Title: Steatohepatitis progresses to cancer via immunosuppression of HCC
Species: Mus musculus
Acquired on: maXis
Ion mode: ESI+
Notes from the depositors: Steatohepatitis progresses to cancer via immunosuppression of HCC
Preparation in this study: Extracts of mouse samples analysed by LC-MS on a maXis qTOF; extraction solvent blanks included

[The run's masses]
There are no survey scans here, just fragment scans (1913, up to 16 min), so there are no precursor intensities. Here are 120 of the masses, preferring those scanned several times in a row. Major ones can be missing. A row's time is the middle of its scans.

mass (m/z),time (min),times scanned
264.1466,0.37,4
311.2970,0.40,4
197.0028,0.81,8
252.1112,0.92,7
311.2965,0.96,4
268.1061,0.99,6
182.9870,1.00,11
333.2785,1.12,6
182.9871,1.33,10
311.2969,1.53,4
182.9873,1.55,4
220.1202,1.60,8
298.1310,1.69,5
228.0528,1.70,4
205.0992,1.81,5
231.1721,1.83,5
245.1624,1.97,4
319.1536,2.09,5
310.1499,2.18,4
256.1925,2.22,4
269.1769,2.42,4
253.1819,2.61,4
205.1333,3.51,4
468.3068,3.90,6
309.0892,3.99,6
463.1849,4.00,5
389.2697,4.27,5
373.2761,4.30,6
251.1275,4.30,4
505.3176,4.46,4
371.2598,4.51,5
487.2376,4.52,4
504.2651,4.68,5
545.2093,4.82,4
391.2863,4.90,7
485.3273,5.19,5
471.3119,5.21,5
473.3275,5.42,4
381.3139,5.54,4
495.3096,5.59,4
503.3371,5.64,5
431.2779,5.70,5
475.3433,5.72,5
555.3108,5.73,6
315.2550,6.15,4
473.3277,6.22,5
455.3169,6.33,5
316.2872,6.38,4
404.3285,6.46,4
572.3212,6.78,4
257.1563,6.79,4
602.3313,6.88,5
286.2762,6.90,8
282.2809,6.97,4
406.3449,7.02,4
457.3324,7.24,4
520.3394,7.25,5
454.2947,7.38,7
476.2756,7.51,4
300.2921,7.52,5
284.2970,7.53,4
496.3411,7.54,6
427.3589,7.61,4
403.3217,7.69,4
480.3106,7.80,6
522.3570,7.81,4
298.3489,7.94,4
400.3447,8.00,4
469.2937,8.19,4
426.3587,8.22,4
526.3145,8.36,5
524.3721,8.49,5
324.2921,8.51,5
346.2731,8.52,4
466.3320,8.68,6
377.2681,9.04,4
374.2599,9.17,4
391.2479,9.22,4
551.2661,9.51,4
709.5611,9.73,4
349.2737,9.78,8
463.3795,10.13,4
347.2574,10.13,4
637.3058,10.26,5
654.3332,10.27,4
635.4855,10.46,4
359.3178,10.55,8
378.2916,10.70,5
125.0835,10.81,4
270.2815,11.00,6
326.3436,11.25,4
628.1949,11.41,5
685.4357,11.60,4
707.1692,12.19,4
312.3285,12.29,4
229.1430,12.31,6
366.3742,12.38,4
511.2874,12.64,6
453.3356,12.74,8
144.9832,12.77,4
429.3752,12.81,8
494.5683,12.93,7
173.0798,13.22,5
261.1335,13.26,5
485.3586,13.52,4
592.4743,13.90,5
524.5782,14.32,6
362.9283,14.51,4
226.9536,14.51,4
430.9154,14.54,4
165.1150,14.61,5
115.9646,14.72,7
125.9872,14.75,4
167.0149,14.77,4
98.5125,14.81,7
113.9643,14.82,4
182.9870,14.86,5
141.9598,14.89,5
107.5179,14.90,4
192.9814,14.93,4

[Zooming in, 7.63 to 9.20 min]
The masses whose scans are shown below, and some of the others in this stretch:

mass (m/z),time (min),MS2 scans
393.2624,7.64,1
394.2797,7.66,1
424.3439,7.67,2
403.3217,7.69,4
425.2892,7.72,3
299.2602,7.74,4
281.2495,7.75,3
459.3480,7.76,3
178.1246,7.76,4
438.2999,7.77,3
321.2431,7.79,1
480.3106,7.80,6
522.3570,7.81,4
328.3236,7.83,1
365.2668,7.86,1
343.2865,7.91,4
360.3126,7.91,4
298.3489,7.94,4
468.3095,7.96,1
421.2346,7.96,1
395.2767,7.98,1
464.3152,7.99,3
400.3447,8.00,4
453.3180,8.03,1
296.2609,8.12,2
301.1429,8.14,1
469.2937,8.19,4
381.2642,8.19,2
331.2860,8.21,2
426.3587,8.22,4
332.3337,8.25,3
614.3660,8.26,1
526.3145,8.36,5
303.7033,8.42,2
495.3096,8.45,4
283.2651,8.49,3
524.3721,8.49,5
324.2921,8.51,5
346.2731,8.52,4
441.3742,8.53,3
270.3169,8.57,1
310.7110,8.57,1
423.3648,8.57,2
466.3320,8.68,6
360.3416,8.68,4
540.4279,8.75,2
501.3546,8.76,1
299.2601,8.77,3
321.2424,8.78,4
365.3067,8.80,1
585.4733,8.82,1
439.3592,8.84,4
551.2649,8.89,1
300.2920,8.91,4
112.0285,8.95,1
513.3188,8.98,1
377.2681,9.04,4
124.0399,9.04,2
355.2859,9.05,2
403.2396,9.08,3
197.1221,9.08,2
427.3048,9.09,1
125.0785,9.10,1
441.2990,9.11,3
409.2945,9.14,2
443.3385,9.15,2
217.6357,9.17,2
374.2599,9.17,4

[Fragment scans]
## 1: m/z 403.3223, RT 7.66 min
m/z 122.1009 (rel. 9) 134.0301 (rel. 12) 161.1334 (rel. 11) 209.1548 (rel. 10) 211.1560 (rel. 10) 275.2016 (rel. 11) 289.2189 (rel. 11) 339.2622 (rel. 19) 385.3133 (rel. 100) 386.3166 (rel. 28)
Best ion formula, uncertain: C26H43O3+.
Assigned peaks: 161.1334 C12H17+; 209.1548 C13H21O2+ (loss of C13H22O); 275.2016 C18H27O2+ (loss of C8H16O); 289.2189 C19H29O2+ (loss of C7H14O); 385.3133 C26H41O2+ (loss of H2O)

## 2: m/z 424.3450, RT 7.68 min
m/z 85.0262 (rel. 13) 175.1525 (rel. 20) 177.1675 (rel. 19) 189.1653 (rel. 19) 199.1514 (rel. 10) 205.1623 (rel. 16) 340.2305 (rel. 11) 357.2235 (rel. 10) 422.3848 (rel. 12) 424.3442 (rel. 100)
Best ion formula, uncertain: C25H46NO4+. A better scan would help confirm this.

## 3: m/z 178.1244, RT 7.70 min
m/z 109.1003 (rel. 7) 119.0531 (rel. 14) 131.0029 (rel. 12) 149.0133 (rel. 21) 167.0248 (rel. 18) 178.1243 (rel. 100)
Best ion formula, uncertain: C11H16NO+. A better scan would help confirm this.

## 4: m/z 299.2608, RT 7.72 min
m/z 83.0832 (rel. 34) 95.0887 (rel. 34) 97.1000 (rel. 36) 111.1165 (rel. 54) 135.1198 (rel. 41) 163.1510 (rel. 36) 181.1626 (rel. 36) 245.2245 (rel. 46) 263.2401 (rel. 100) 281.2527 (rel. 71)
Best ion formula, uncertain: C18H35O3+. A better scan would help confirm this. Some main peaks are unassigned, so the spectrum may be mixed.

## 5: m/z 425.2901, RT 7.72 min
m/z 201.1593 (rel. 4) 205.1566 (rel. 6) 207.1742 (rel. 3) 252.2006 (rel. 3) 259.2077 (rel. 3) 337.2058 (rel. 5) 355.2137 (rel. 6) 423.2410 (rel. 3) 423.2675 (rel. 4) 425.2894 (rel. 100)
No formula scored well. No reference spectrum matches.

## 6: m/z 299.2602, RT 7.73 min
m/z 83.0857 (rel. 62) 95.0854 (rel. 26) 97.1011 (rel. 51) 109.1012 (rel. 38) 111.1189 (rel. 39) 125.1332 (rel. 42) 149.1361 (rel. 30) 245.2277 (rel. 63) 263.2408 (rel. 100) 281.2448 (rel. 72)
Ion formula C18H35O3+; adduct and structure open.
Assigned peaks: 83.0857 C6H11+; 95.0854 C7H11+; 97.1011 C7H13+; 109.1012 C8H13+ (loss of C10H22O3); 125.1332 C9H17+ (loss of C9H18O3); 245.2277 C18H29+ (loss of 3 H2O); 281.2448 C18H33O2+ (loss of H2O)

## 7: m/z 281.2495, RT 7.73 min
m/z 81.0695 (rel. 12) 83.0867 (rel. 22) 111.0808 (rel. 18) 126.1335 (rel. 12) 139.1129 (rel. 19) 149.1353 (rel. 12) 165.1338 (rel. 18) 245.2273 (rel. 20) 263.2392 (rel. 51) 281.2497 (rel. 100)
Best ion formula, uncertain: C18H33O2+.

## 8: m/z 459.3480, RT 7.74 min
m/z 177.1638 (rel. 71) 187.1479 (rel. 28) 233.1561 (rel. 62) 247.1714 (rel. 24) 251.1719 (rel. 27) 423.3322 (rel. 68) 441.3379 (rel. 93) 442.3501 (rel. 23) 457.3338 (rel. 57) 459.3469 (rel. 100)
Best ion formula, uncertain: C29H47O4+. A better scan would help confirm this.

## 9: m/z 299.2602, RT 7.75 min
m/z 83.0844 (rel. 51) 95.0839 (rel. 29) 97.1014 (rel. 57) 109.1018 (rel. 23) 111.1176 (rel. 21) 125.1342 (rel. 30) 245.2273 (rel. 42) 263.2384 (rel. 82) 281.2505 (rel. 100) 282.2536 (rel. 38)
Ion formula C18H35O3+; adduct and structure open.
Assigned peaks: 83.0844 C6H11+; 95.0839 C7H11+; 97.1014 C7H13+; 109.1018 C8H13+ (loss of C10H22O3); 111.1176 C8H15+ (loss of C10H20O3); 245.2273 C18H29+ (loss of 3 H2O); 263.2384 C18H31O+ (loss of 2 H2O)

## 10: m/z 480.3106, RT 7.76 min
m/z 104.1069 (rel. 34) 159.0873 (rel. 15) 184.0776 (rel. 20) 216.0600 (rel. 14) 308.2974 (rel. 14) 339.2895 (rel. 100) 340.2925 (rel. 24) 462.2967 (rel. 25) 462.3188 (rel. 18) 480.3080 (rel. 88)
Best ion formula, uncertain: C23H47NO7P+. Likely class: Glycerophospholipids.
Assigned peaks: 104.1069 C5H14NO+; 308.2974 C20H38NO+ (loss of C3H9O6P); 339.2895 C21H39O3+ (loss of C2H8NO4P); 462.2967 C23H45NO6P+ (loss of H2O); 480.3080 precursor

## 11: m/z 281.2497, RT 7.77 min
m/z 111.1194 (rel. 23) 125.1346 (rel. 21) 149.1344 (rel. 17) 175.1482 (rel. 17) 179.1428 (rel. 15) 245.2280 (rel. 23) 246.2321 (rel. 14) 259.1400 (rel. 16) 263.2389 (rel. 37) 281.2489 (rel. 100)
Best ion formula, uncertain: C18H33O2+.

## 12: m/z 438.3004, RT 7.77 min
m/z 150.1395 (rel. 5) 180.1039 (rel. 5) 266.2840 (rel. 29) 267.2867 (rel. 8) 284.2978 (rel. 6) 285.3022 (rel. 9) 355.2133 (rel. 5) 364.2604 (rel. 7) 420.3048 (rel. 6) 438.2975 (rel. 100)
Ion formula C21H45NO6P+; adduct and structure open. A better scan would help confirm this.

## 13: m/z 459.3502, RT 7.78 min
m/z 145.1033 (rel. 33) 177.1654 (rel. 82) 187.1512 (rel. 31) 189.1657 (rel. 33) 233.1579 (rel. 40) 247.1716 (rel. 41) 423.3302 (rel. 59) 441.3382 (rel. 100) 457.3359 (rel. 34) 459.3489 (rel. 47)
Best ion formula, uncertain: C29H47O4+. A better scan would help confirm this.

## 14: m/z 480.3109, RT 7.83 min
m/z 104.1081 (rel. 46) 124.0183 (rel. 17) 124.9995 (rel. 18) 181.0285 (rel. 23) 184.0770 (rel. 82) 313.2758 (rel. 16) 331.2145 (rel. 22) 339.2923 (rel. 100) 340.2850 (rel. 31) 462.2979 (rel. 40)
Best ion formula, uncertain: C23H47NO7P+. Likely class: Glycerophospholipids.
Assigned peaks: 104.1081 C5H14NO+; 124.9995 C2H6O4P+; 184.0770 C12H10NO+; 339.2923 C21H39O3+ (loss of C2H8NO4P); 340.2850 C20H38NO3+ (loss of C3H9O4P); 462.2979 C23H45NO6P+ (loss of H2O)

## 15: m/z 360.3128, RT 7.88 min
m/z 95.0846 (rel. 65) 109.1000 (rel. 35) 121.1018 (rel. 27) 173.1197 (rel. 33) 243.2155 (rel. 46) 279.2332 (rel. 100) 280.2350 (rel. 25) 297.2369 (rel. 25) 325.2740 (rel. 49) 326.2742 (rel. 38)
C20H42NO4+; most likely C20H38O4 as [M+NH4]+. No structure assigned. Likely class: Fatty Acyls. A better scan would help confirm this.
Assigned peaks: 95.0846 C7H11+; 109.1000 C8H13+; 121.1018 C9H13+; 279.2332 C18H31O2+; 325.2740 C20H37O3+ (loss of H2O + NH3)

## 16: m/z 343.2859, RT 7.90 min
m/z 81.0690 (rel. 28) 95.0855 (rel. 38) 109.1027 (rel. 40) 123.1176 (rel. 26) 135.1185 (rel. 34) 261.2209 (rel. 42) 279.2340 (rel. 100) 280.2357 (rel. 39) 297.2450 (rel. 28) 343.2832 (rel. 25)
Elutes with scan 15, and the two masses fit one molecule, C20H38O4, as [M+NH4]+ there and [M+H]+ here. So this ion is probably C20H39O4+.
Assigned peaks: 81.0690 C6H9+; 95.0855 C7H11+; 109.1027 C8H13+; 123.1176 C9H15+; 261.2209 C18H29O+; 279.2340 C18H31O2+; 297.2450 C18H33O3+ (loss of C2H6O); 343.2832 precursor

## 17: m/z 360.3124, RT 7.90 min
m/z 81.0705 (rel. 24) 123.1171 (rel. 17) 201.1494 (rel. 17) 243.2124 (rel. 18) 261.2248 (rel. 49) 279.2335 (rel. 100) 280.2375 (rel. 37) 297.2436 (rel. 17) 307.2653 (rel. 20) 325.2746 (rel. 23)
C20H42NO4+; most likely C20H38O4 as [M+NH4]+. No structure assigned. Likely class: Fatty Acyls.
Assigned peaks: 81.0705 C6H9+; 123.1171 C9H15+; 201.1494 C11H21O3+ (loss of C9H21NO); 243.2124 C18H27+; 279.2335 C18H31O2+; 297.2436 C18H33O3+; 307.2653 C20H35O2+ (loss of 2 H2O + NH3); 325.2746 C20H37O3+ (loss of H2O + NH3)

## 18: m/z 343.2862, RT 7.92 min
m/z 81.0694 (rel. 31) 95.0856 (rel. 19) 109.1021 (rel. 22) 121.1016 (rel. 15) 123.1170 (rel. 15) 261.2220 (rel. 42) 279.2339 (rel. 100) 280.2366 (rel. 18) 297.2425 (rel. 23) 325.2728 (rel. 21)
Appears at about the same time as scan 15, and together they fit one molecule, C20H38O4, as [M+NH4]+ there and [M+H]+ here. That would make the ion C20H39O4+.
Assigned peaks: 81.0694 C6H9+; 95.0856 C7H11+; 109.1021 C8H13+; 121.1016 C9H13+; 123.1170 C9H15+; 261.2220 C18H29O+; 279.2339 C18H31O2+; 297.2425 C18H33O3+ (loss of C2H6O); 325.2728 C20H37O3+ (loss of H2O)

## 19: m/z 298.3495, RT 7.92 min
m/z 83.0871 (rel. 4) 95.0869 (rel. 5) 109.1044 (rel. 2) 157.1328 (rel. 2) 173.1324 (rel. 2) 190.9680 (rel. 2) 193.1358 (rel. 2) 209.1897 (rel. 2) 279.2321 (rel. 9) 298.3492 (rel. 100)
Fragments with one fitting formula: 95.0869 C7H11+, 83.0871 C6H11+. No formula scored well. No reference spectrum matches.

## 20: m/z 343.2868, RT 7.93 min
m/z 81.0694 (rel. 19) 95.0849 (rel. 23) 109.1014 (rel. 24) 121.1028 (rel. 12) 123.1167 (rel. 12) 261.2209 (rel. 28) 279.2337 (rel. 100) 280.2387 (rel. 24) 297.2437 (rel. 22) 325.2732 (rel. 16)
Elutes with scan 15, and the two masses fit one molecule, C20H38O4, as [M+NH4]+ there and [M+H]+ here. So this ion is probably C20H39O4+.
Assigned peaks: 81.0694 C6H9+; 95.0849 C7H11+; 109.1014 C8H13+; 121.1028 C9H13+; 123.1167 C9H15+; 261.2209 C18H29O+; 279.2337 C18H31O2+; 297.2437 C18H33O3+ (loss of C2H6O); 325.2732 C20H37O3+ (loss of H2O)

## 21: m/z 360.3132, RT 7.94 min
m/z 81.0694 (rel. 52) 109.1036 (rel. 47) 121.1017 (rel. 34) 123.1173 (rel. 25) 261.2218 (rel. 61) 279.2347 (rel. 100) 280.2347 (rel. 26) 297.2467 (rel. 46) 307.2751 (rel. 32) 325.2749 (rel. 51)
Ion formula C20H42NO4+; adduct and structure open. A better scan would help confirm this. Some main peaks are unassigned, so the spectrum may be mixed.

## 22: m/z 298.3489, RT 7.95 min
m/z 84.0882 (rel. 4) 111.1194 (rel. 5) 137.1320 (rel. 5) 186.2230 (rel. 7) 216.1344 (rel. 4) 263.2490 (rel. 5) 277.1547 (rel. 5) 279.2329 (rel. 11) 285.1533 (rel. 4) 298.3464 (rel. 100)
No formula scored well. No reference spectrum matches.

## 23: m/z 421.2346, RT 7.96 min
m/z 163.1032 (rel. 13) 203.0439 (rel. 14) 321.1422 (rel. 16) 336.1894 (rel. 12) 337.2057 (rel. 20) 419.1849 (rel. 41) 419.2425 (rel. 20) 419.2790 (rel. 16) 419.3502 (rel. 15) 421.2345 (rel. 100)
Best ion formula, uncertain: C18H39NaO7P+. A better scan would help confirm this.

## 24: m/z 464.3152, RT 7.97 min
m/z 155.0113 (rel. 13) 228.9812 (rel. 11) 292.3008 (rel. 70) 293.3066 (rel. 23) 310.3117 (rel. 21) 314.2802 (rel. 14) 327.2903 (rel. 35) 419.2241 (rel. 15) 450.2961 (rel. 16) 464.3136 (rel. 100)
A weak lead: LPE O-18:2, C23H46NO6P, [M+H]+. A better scan would help confirm this.
Assigned peaks: 292.3008 C20H38N+ (loss of C3H9O6P); 310.3117 C20H40NO+ (loss of C3H7O5P); 327.2903 C20H39O3+ (loss of C3H8NO3P); 450.2961 C22H45NO6P+ (loss of CH2); 464.3136 precursor

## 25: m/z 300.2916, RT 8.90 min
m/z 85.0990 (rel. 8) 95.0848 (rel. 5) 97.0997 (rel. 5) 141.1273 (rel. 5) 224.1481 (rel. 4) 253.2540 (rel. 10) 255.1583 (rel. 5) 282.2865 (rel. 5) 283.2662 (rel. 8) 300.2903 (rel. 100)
Best ion formula, uncertain: C18H38NO2+.

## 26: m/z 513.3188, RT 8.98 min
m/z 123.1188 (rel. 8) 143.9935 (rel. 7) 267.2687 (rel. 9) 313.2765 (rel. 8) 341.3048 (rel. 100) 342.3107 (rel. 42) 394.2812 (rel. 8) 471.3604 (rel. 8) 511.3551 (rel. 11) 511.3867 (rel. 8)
A weak lead: LPG 18:0, C24H49O9P, [M+H]+.
Assigned peaks: 267.2687 C18H35O+; 313.2765 C19H37O3+; 341.3048 C21H41O3+ (loss of C3H9O6P)

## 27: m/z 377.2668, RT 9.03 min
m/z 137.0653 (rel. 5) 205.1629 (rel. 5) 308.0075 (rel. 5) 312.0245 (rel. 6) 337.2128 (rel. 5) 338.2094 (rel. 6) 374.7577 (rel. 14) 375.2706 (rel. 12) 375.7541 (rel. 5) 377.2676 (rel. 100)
Best ion formula, uncertain: C23H37O4+. A better scan would help confirm this.

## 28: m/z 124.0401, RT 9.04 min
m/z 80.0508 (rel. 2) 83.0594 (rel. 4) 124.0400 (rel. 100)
C6H6NO2+; most likely C6H5NO2 as [M+H]+. No structure assigned.

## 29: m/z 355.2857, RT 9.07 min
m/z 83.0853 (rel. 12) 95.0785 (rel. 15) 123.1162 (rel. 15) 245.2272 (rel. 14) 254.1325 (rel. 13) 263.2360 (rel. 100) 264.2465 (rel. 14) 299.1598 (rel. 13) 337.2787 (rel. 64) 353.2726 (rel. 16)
Probably MG 18:2, C21H38O4, as [M+H]+.
Assigned peaks: 83.0853 C6H11+; 123.1162 C9H15+; 245.2272 C18H29+; 263.2360 C18H31O+ (loss of C3H8O3)

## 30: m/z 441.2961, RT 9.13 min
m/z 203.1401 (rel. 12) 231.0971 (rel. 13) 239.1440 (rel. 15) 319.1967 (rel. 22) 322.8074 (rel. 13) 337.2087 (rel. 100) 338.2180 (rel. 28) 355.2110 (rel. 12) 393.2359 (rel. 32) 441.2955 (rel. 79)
Best ion formula, uncertain: C21H46O7P+. A better scan would help confirm this.

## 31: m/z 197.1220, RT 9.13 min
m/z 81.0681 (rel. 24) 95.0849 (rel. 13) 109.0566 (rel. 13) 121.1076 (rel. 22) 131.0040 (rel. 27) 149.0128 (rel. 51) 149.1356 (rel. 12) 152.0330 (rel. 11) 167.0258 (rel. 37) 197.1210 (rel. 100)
No formula scored well. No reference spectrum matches.

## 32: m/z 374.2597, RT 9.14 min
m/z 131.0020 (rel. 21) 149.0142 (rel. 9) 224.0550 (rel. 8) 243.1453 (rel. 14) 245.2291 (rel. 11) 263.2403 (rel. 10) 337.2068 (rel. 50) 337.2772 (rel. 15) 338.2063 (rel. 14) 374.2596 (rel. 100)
No formula scored well. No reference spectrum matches.

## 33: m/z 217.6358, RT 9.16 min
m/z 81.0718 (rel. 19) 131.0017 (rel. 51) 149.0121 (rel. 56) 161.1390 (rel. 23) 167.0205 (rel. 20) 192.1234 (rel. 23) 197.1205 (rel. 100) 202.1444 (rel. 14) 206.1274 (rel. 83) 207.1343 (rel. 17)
No formula scored well. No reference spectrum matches.

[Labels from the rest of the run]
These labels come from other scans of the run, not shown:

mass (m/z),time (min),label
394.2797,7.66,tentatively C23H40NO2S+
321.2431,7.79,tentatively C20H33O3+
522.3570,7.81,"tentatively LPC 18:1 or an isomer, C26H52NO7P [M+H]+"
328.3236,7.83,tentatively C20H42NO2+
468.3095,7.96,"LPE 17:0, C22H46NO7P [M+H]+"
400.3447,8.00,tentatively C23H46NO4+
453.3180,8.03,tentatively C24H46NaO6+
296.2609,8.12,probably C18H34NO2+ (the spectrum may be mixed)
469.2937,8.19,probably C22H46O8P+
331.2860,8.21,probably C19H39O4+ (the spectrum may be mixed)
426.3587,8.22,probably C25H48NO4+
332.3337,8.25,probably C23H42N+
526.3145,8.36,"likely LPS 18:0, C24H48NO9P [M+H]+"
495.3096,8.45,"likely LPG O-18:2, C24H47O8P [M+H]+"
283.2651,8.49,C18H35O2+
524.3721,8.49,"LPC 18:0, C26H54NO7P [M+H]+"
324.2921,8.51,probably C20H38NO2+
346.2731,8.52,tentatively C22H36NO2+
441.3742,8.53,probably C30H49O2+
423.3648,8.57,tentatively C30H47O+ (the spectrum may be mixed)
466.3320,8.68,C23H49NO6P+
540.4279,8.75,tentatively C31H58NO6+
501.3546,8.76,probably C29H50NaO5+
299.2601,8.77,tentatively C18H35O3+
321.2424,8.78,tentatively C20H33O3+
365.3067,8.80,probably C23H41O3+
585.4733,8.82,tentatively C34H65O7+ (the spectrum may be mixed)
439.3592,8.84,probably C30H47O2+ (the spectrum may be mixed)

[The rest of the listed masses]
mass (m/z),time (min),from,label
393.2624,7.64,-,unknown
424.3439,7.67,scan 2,tentatively C25H46NO4+
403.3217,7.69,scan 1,tentatively C26H43O3+
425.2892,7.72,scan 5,unknown
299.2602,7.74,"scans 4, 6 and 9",tentatively C18H35O3+ (the spectrum may be mixed)
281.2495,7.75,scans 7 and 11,tentatively C18H33O2+
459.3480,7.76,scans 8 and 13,tentatively C29H47O4+
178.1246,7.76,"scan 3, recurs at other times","tentatively C11H16NO+ (perhaps background, or a peak's tail)"
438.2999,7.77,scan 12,probably C21H45NO6P+
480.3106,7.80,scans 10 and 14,tentatively C23H47NO7P+
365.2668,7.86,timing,probably [M+Na]+ of the molecule that gives 343.2865 (C20H38O4)
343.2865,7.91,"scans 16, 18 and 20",probably C20H38O4 [M+H]+
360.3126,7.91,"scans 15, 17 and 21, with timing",probably [M+NH4]+ of the molecule that gives 343.2865 (C20H38O4)
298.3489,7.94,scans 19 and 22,unknown
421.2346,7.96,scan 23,tentatively C18H39NaO7P+
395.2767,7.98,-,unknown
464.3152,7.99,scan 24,"tentatively LPE O-18:2, C23H46NO6P [M+H]+"
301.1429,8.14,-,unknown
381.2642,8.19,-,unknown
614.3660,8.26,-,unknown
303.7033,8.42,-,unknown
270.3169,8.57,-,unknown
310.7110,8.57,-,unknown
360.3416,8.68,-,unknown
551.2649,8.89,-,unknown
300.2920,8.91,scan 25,tentatively C18H38NO2+
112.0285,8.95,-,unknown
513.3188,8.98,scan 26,"tentatively LPG 18:0, C24H49O9P [M+H]+"
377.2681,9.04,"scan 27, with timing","tentatively C23H37O4+, though it may just be [M+Na]+ of the molecule that gives 355.2859 (likely MG 18:2)"
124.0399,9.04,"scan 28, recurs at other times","probably C6H5NO2 [M+H]+ (perhaps background, or a peak's tail)"
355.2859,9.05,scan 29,"likely MG 18:2, C21H38O4 [M+H]+"
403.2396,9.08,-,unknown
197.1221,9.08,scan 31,unknown
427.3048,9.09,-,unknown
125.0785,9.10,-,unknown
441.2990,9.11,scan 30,tentatively C21H46O7P+
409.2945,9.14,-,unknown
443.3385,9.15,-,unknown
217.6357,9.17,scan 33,unknown
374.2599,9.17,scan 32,unknown

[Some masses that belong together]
- At 7.91 min, 3 masses probably come from one molecule, C20H38O4: 343.2865 [M+H]+, 365.2668 [M+Na]+ and 360.3126 [M+NH4]+.